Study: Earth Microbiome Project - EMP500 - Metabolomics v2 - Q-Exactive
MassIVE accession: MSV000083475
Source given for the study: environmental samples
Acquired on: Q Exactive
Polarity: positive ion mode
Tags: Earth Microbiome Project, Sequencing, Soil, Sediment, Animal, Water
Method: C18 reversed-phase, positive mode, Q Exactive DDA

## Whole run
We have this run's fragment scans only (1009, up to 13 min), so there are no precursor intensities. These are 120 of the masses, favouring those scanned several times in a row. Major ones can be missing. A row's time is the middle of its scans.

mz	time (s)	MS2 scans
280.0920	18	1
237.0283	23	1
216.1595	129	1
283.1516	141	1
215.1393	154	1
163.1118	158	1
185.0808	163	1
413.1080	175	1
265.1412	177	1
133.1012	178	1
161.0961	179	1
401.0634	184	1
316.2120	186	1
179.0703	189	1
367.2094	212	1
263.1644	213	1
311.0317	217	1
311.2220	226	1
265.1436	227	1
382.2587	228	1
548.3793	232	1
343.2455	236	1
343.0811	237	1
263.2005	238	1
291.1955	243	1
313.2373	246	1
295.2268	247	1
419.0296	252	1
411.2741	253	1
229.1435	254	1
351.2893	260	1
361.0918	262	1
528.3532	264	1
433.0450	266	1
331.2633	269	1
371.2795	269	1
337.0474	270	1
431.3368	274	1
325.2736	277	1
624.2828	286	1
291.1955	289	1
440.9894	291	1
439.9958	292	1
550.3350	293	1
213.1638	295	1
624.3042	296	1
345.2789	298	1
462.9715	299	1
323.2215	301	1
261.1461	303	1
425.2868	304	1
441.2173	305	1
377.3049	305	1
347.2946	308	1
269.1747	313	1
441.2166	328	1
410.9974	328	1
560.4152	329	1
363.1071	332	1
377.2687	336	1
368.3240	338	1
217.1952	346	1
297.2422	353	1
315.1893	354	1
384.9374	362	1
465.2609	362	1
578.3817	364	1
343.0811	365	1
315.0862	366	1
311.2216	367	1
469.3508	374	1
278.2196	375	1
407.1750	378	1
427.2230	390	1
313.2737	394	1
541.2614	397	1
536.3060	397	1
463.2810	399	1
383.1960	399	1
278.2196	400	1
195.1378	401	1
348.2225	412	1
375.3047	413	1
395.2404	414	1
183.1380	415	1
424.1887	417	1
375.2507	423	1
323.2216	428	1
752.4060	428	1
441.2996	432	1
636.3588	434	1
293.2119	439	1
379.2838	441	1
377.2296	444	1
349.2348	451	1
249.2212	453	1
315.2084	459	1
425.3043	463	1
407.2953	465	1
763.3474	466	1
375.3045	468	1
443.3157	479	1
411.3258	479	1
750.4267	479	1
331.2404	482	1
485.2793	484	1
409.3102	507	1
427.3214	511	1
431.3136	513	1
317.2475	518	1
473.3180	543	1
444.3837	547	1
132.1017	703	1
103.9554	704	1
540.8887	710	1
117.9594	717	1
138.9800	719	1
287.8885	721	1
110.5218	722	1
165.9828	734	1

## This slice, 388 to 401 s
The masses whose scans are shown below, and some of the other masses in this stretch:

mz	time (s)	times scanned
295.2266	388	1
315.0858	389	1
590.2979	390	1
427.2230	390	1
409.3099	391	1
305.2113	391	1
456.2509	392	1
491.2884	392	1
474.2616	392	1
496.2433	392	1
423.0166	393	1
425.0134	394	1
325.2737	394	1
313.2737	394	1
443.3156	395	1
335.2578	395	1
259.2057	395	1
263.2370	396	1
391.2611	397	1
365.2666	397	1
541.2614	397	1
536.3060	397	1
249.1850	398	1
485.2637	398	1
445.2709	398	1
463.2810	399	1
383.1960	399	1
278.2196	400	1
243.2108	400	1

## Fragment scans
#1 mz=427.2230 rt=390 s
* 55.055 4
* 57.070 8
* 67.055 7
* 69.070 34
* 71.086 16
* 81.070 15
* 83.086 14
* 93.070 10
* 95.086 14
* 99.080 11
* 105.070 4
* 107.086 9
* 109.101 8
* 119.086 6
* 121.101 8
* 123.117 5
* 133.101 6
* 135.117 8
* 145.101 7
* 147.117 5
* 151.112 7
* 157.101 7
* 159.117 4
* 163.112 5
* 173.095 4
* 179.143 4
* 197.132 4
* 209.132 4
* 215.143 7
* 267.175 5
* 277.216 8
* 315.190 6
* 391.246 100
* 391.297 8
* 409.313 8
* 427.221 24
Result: Neutral losses: HCl to 391.246. Low-mass fragments fit 163.112 C11H15O+, 157.101 C12H13+, 151.112 C10H15O+, 119.086 C9H11+, 109.101 C8H13+, 107.086 C8H11+, 99.080 C6H11O+, 95.086 C7H11+, 93.070 C7H9+, 83.086 C6H11+, 81.070 C6H9+, 71.086 C5H11+, 69.070 C5H9+, 67.055 C5H7+. No formula scored well. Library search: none.

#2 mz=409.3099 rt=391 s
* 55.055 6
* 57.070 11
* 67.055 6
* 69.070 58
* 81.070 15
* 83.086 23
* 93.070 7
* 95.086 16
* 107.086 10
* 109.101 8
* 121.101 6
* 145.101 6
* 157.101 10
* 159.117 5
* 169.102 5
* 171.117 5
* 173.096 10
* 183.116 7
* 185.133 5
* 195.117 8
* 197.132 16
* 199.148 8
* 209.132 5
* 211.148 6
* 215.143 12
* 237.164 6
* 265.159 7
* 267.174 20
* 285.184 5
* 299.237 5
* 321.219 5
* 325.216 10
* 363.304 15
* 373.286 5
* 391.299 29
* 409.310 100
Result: The ion is C28H41O2+. A better scan would help confirm this.
Peak formulas, by exact mass: m/z 409.310 C28H41O2+ precursor | m/z 391.299 C28H39O+ loss of H2O | m/z 363.304 C27H39+ loss of CH2O2 | m/z 325.216 C22H29O2+ loss of C6H12 | m/z 299.237 C21H31O+ | m/z 285.184 C19H25O2+ | m/z 267.174 C19H23O+ | m/z 265.159 C19H21O+ | m/z 237.164 C18H21+ | m/z 215.143 C15H19O+ | m/z 211.148 C16H19+ | m/z 209.132 C16H17+ | m/z 199.148 C15H19+ | m/z 197.132 C15H17+ | m/z 195.117 C15H15+ | m/z 185.133 C14H17+ | m/z 183.116 C14H15+ | m/z 173.096 C12H13O+ | m/z 171.117 C13H15+ | m/z 169.102 C13H13+ | m/z 159.117 C12H15+ | m/z 157.101 C12H13+ | m/z 109.101 C8H13+ | m/z 107.086 C8H11+ | m/z 95.086 C7H11+ | m/z 93.070 C7H9+ | m/z 83.086 C6H11+ | m/z 81.070 C6H9+ | m/z 69.070 C5H9+ | m/z 67.055 C5H7+ | m/z 57.070 C4H9+ | m/z 55.055 C4H7+

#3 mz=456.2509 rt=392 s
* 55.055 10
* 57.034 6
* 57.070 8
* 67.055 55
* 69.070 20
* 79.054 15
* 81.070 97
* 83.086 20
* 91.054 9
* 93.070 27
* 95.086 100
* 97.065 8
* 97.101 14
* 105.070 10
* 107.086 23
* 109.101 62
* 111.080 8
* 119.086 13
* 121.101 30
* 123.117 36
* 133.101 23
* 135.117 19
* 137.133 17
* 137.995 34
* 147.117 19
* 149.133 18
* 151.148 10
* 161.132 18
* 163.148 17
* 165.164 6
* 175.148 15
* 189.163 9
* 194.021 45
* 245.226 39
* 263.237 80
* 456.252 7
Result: Formula candidates: C23H39NO6P+, score 0.54. Under C23H39NO6P+: assigned ions: 263.237 C18H31O+, 245.226 C18H29+, 194.021 C5H9NO5P+, 189.163 C14H21+, 175.148 C13H19+, 165.164 C12H21+, 163.148 C12H19+, 161.132 C12H17+, 151.148 C11H19+, 149.133 C11H17+, 137.995 C2H5NO4P+, 137.133 C10H17+, 119.086 C9H11+, 111.080 C7H11O+, 109.101 C8H13+, 107.086 C8H11+, 105.070 C8H9+, 97.101 C7H13+, 97.065 C6H9O+, 95.086 C7H11+, 93.070 C7H9+, 91.054 C7H7+, 83.086 C6H11+, 81.070 C6H9+, 79.054 C6H7+, 69.070 C5H9+, 67.055 C5H7+, 57.070 C4H9+, 57.034 C3H5O+, 55.055 C4H7+. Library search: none.

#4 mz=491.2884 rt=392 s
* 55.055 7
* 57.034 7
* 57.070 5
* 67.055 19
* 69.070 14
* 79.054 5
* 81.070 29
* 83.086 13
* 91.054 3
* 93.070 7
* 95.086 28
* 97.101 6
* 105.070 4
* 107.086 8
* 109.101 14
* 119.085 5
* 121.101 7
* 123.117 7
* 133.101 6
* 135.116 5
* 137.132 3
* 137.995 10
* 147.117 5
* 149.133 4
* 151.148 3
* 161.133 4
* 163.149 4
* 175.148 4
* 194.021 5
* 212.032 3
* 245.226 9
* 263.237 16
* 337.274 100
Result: Low-mass fragments fit 119.085 C9H11+, 109.101 C8H13+, 107.086 C8H11+, 97.101 C7H13+, 95.086 C7H11+, 93.070 C7H9+, 83.086 C6H11+, 81.070 C6H9+, 69.070 C5H9+, 67.055 C5H7+. Formula candidates: C23H44N2O7P+, score 0.20. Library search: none.

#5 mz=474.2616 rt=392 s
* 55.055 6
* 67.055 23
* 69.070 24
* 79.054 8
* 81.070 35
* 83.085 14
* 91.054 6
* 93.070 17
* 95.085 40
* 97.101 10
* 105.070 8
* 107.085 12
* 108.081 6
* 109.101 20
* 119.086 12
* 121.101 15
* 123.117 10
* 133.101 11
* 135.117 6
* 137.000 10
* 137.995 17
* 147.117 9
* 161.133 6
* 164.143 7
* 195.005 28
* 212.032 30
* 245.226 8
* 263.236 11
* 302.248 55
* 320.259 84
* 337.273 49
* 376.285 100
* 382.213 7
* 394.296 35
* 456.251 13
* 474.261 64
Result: Tentative composition C23H41NO7P+.
Peak formulas, by exact mass: m/z 474.261 C23H41NO7P+ precursor | m/z 456.251 C23H39NO6P+ loss of H2O | m/z 394.296 C23H40NO4+ loss of HPO3 | m/z 382.213 C20H33NO4P+ loss of C3H8O3 | m/z 376.285 C23H38NO3+ loss of H3PO4 | m/z 337.273 C21H37O3+ | m/z 320.259 C20H34NO2+ | m/z 302.248 C20H32NO+ | m/z 263.236 C18H31O+ | m/z 245.226 C18H29+ | m/z 212.032 C5H11NO6P+ | m/z 195.005 C5H8O6P+ | m/z 164.143 C11H18N+ | m/z 161.133 C12H17+ | m/z 137.995 C2H5NO4P+ | m/z 137.000 C3H6O4P+ | m/z 119.086 C9H11+ | m/z 109.101 C8H13+ | m/z 108.081 C7H10N+ | m/z 107.085 C8H11+ | m/z 105.070 C8H9+ | m/z 97.101 C7H13+ | m/z 95.085 C7H11+ | m/z 93.070 C7H9+ | m/z 91.054 C7H7+ | m/z 83.085 C6H11+ | m/z 81.070 C6H9+ | m/z 79.054 C6H7+ | m/z 69.070 C5H9+ | m/z 67.055 C5H7+ | m/z 55.055 C4H7+

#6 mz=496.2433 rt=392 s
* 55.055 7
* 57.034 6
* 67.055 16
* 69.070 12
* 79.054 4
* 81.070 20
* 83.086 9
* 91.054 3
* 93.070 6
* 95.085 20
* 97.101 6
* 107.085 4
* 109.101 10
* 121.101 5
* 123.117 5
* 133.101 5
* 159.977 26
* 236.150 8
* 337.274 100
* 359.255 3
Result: Formula candidates: C23H40NNaO7P+, score 0.55. If right, neutral C23H40NO7P, [M+Na]+. Under C23H40NNaO7P+: assigned product ions: 337.274 C21H37O3+, 159.977 C2H4NNaO4P+, 109.101 C8H13+, 107.085 C8H11+, 97.101 C7H13+, 95.085 C7H11+, 93.070 C7H9+, 83.086 C6H11+, 81.070 C6H9+, 69.070 C5H9+, 67.055 C5H7+, 57.034 C3H5O+, 55.055 C4H7+. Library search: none.

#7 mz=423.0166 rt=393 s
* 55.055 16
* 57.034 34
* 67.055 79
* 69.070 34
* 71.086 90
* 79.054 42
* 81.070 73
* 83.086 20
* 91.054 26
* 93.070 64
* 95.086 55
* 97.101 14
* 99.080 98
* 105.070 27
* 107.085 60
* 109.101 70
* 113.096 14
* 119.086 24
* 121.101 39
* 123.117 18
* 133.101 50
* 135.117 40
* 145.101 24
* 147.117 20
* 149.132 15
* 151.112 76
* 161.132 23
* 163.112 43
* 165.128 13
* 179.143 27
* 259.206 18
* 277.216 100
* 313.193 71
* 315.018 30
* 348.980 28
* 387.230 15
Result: Low-mass fragments fit 165.128 C11H17O+, 163.112 C11H15O+, 161.132 C12H17+, 151.112 C10H15O+, 149.132 C11H17+, 119.086 C9H11+, 113.096 C7H13O+, 109.101 C8H13+, 107.085 C8H11+, 105.070 C8H9+, 99.080 C6H11O+, 97.101 C7H13+, 95.086 C7H11+, 93.070 C7H9+, 91.054 C7H7+, 83.086 C6H11+, 81.070 C6H9+, 79.054 C6H7+, 71.086 C5H11+, 69.070 C5H9+, 67.055 C5H7+, 57.034 C3H5O+. Often a marker: 91.054 (benzyl or tropylium); isomers are possible. No formula scored well. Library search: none.

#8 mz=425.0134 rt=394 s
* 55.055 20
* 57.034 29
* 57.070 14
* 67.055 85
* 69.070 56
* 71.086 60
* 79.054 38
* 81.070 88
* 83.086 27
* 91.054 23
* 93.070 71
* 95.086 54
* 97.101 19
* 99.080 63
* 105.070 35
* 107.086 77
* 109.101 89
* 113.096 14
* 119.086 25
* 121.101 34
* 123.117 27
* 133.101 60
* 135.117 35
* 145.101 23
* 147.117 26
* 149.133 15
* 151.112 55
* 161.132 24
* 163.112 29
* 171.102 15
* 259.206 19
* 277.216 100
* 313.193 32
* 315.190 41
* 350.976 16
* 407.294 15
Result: Low-mass fragments fit 171.102 C9H15O3+, 163.112 C11H15O+, 161.132 C12H17+, 151.112 C10H15O+, 149.133 C11H17+, 119.086 C9H11+, 113.096 C7H13O+, 109.101 C8H13+, 107.086 C8H11+, 105.070 C8H9+, 99.080 C6H11O+, 97.101 C7H13+, 95.086 C7H11+, 93.070 C7H9+, 91.054 C7H7+, 83.086 C6H11+, 81.070 C6H9+, 79.054 C6H7+, 71.086 C5H11+, 69.070 C5H9+, 67.055 C5H7+, 57.070 C4H9+. Often a marker: 91.054 (benzyl or tropylium); isomers are possible. No formula scored well. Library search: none.

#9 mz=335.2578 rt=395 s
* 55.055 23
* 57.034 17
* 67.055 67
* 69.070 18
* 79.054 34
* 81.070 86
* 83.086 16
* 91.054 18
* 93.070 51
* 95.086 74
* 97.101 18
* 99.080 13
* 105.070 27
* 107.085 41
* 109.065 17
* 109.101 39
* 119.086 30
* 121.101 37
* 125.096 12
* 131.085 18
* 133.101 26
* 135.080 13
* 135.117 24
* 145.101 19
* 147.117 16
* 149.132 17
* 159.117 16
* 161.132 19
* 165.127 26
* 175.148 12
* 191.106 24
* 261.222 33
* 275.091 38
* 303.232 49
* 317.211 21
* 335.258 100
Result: A weak lead: MG 18:3, C21H36O4, [M+H-H2O]+.
Peak formulas, by exact mass: m/z 335.258 C21H35O3+ precursor | m/z 303.232 C20H31O2+ loss of CH4O | m/z 261.222 C18H29O+ loss of C3H6O2 | m/z 191.106 C12H15O2+ | m/z 175.148 C13H19+ | m/z 165.127 C11H17O+ | m/z 161.132 C12H17+ | m/z 159.117 C12H15+ | m/z 149.132 C11H17+ | m/z 135.080 C9H11O+ | m/z 125.096 C8H13O+ | m/z 119.086 C9H11+ | m/z 109.101 C8H13+ | m/z 109.065 C7H9O+ | m/z 107.085 C8H11+ | m/z 105.070 C8H9+ | m/z 99.080 C6H11O+ | m/z 97.101 C7H13+ | m/z 95.086 C7H11+ | m/z 93.070 C7H9+ | m/z 91.054 C7H7+ | m/z 83.086 C6H11+ | m/z 81.070 C6H9+ | m/z 79.054 C6H7+ | m/z 69.070 C5H9+ | m/z 67.055 C5H7+ | m/z 57.034 C3H5O+ | m/z 55.055 C4H7+

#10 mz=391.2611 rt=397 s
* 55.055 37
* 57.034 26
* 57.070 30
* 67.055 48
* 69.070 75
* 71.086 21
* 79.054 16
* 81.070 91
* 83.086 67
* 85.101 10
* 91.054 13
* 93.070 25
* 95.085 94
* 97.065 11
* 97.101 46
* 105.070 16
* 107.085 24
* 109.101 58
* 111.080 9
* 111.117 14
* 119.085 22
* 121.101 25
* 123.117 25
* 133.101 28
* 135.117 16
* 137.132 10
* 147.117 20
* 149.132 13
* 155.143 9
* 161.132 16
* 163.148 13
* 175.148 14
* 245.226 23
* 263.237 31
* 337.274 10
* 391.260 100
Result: Tentative composition C22H40KO3+. This ion alone may not settle the call.
Peak formulas, by exact mass: m/z 391.260 C22H40KO3+ precursor | m/z 337.274 C21H37O3+ loss of CH3K | m/z 263.237 C18H31O+ | m/z 245.226 C18H29+ | m/z 175.148 C13H19+ | m/z 163.148 C12H19+ | m/z 161.132 C12H17+ | m/z 155.143 C10H19O+ | m/z 149.132 C11H17+ | m/z 137.132 C10H17+ | m/z 119.085 C9H11+ | m/z 111.117 C8H15+ | m/z 111.080 C7H11O+ | m/z 109.101 C8H13+ | m/z 107.085 C8H11+ | m/z 105.070 C8H9+ | m/z 97.101 C7H13+ | m/z 97.065 C6H9O+ | m/z 95.085 C7H11+ | m/z 93.070 C7H9+ | m/z 91.054 C7H7+ | m/z 85.101 C6H13+ | m/z 83.086 C6H11+ | m/z 81.070 C6H9+ | m/z 79.054 C6H7+ | m/z 71.086 C5H11+ | m/z 69.070 C5H9+ | m/z 67.055 C5H7+ | m/z 57.070 C4H9+ | m/z 57.034 C3H5O+ | m/z 55.055 C4H7+

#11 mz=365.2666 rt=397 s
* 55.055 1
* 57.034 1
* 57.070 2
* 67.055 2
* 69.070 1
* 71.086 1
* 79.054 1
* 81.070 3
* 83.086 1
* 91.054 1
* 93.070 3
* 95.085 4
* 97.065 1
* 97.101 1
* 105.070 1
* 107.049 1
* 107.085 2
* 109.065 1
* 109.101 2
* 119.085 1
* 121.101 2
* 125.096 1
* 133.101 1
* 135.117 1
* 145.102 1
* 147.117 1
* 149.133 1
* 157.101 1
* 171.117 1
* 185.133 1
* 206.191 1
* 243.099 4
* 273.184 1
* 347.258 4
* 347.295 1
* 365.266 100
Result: Tentative composition C20H38NaO4+. Class: Glycerolipids. This ion alone may not settle the call.
Peak formulas, by exact mass: m/z 365.266 C20H38NaO4+ precursor | m/z 185.133 C14H17+ | m/z 171.117 C13H15+ | m/z 157.101 C12H13+ | m/z 149.133 C11H17+ | m/z 125.096 C8H13O+ | m/z 119.085 C9H11+ | m/z 109.101 C8H13+ | m/z 109.065 C7H9O+ | m/z 107.085 C8H11+ | m/z 107.049 C7H7O+ | m/z 105.070 C8H9+ | m/z 97.101 C7H13+ | m/z 97.065 C6H9O+ | m/z 95.085 C7H11+ | m/z 93.070 C7H9+ | m/z 91.054 C7H7+ | m/z 83.086 C6H11+ | m/z 81.070 C6H9+ | m/z 79.054 C6H7+ | m/z 71.086 C5H11+ | m/z 69.070 C5H9+ | m/z 67.055 C5H7+ | m/z 57.070 C4H9+ | m/z 57.034 C3H5O+ | m/z 55.055 C4H7+

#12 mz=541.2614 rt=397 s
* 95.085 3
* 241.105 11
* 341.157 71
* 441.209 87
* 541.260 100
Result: Likely formula C25H42O11 ([M+Na]+, ion C25H42NaO11+).
Peak formulas, by exact mass: m/z 541.260 C25H42NaO11+ precursor | m/z 441.209 C20H34NaO9+ | m/z 341.157 C15H26NaO7+ | m/z 241.105 C10H18NaO5+
Chance of each structure for C25H42O11 [M+Na]+: CC(C)C(O)C(=O)OC(C(=O)OC(C(=O)OC(C(=O)OC(C(=O)O)C(C)C)C(C)C)C(C)C)C(C)C (in silico) 14% | other 86%

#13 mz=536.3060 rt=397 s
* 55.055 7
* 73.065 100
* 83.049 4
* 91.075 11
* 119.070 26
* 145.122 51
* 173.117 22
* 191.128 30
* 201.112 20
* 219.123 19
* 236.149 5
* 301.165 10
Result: Elutes with scan 12, and the two masses fit one molecule, C25H42O11, as [M+Na]+ there and [M+NH4]+ here. The ion is then C25H46NO11+.
Peak formulas, by exact mass: m/z 301.165 C15H25O6+ | m/z 236.149 C10H22NO5+ | m/z 219.123 C10H19O5+ | m/z 201.112 C10H17O4+ | m/z 191.128 C9H19O4+ | m/z 173.117 C9H17O3+ | m/z 145.122 C8H17O2+ | m/z 119.070 C5H11O3+ | m/z 91.075 C4H11O2+ | m/z 73.065 C4H9O+ | m/z 55.055 C4H7+

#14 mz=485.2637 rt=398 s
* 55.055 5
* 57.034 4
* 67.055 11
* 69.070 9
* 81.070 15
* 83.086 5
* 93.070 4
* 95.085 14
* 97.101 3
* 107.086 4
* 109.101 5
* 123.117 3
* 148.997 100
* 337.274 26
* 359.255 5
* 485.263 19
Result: Tentatively CCCCCC=CCC=CCCCCCCCC(=O)OCC(O)COP(=O)(O)OCC or a related isomer (C23H43O7P, [M+Na]+).
Peak formulas, by exact mass: m/z 485.263 C23H43NaO7P+ precursor | m/z 359.255 C21H36NaO3+ | m/z 337.274 C21H37O3+ | m/z 148.997 C2H7NaO4P+ | m/z 109.101 C8H13+ | m/z 95.085 C7H11+ | m/z 93.070 C7H9+ | m/z 83.086 C6H11+ | m/z 81.070 C6H9+ | m/z 69.070 C5H9+ | m/z 67.055 C5H7+ | m/z 55.055 C4H7+
Chance of each structure for C23H43O7P [M+Na]+: CCCCCC=CCC=CCCCCCCCC(=O)OCC(O)COP(=O)(O)OCC 38% | CCCCCC=CCC=CCCCCCCCC(=O)OCC(O)COP(=O)(OC)OC (in silico) 8% | other 54%

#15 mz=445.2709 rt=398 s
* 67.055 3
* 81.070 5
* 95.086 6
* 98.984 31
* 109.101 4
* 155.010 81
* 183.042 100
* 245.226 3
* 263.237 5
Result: Tentative composition C28H38NaO3+. This ion alone may not settle the call.
Peak formulas, by exact mass: m/z 263.237 C18H31O+ | m/z 183.042 C10H8NaO2+ | m/z 95.086 C7H11+ | m/z 81.070 C6H9+

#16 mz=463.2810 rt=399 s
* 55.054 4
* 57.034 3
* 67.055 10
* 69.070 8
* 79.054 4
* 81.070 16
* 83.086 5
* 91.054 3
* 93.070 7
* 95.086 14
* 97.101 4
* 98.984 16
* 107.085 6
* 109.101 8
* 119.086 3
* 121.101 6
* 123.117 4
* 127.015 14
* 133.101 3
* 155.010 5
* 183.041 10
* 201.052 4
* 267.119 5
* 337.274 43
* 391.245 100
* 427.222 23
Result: Comes out with scan 14, and together they fit one molecule, C23H43O7P, as [M+Na]+ there and [M+H]+ here. Going by this scan only: Low-mass fragments fit 109.101 C8H13+, 107.085 C8H11+, 95.086 C7H11+, 93.070 C7H9+, 83.086 C6H11+, 81.070 C6H9+, 69.070 C5H9+, 67.055 C5H7+. No formula scored well. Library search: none.

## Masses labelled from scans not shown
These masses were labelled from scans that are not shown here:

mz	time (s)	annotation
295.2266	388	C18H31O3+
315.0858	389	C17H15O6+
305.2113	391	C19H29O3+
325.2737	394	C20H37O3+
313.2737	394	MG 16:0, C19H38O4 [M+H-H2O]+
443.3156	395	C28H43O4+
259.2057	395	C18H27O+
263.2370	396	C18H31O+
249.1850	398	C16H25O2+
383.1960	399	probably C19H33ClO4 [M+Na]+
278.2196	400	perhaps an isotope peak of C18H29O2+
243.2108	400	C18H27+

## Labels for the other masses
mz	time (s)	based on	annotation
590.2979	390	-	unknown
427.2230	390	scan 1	unknown
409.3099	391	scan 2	probably C28H41O2+
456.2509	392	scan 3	unknown
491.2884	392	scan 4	unknown
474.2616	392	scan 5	tentatively C23H41NO7P+
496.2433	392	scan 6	unknown
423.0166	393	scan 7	unknown
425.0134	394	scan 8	unknown
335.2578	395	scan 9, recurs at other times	tentatively MG 18:3, C21H36O4 [M+H-H2O]+ (perhaps background, or a peak's tail)
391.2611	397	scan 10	tentatively C22H40KO3+
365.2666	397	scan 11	tentatively C20H38NaO4+
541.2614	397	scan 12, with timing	probably [M+Na]+ of the molecule that gives 536.3060 (C25H42O11)
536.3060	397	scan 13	probably C25H42O11 [M+NH4]+
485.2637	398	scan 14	tentatively CCCCCC=CCC=CCCCCCCCC(=O)OCC(O)COP(=O)(O)OCC or an isomer, C23H43O7P [M+Na]+
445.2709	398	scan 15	tentatively C28H38NaO3+
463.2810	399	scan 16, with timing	probably [M+H]+ of the molecule that gives 485.2637 (tentatively CCCCCC=CCC=CCCCCCCCC(=O)OCC(O)COP(=O)(O)OCC or an isomer)

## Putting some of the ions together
- At 397 s, 2 masses probably come from one molecule, C25H42O11: 536.3060 [M+NH4]+ and 541.2614 [M+Na]+.
- At 398 s, 2 masses probably come from one molecule, tentatively CCCCCC=CCC=CCCCCCCCC(=O)OCC(O)COP(=O)(O)OCC or an isomer (C23H43O7P): 485.2637 [M+Na]+ and 463.2810 [M+H]+.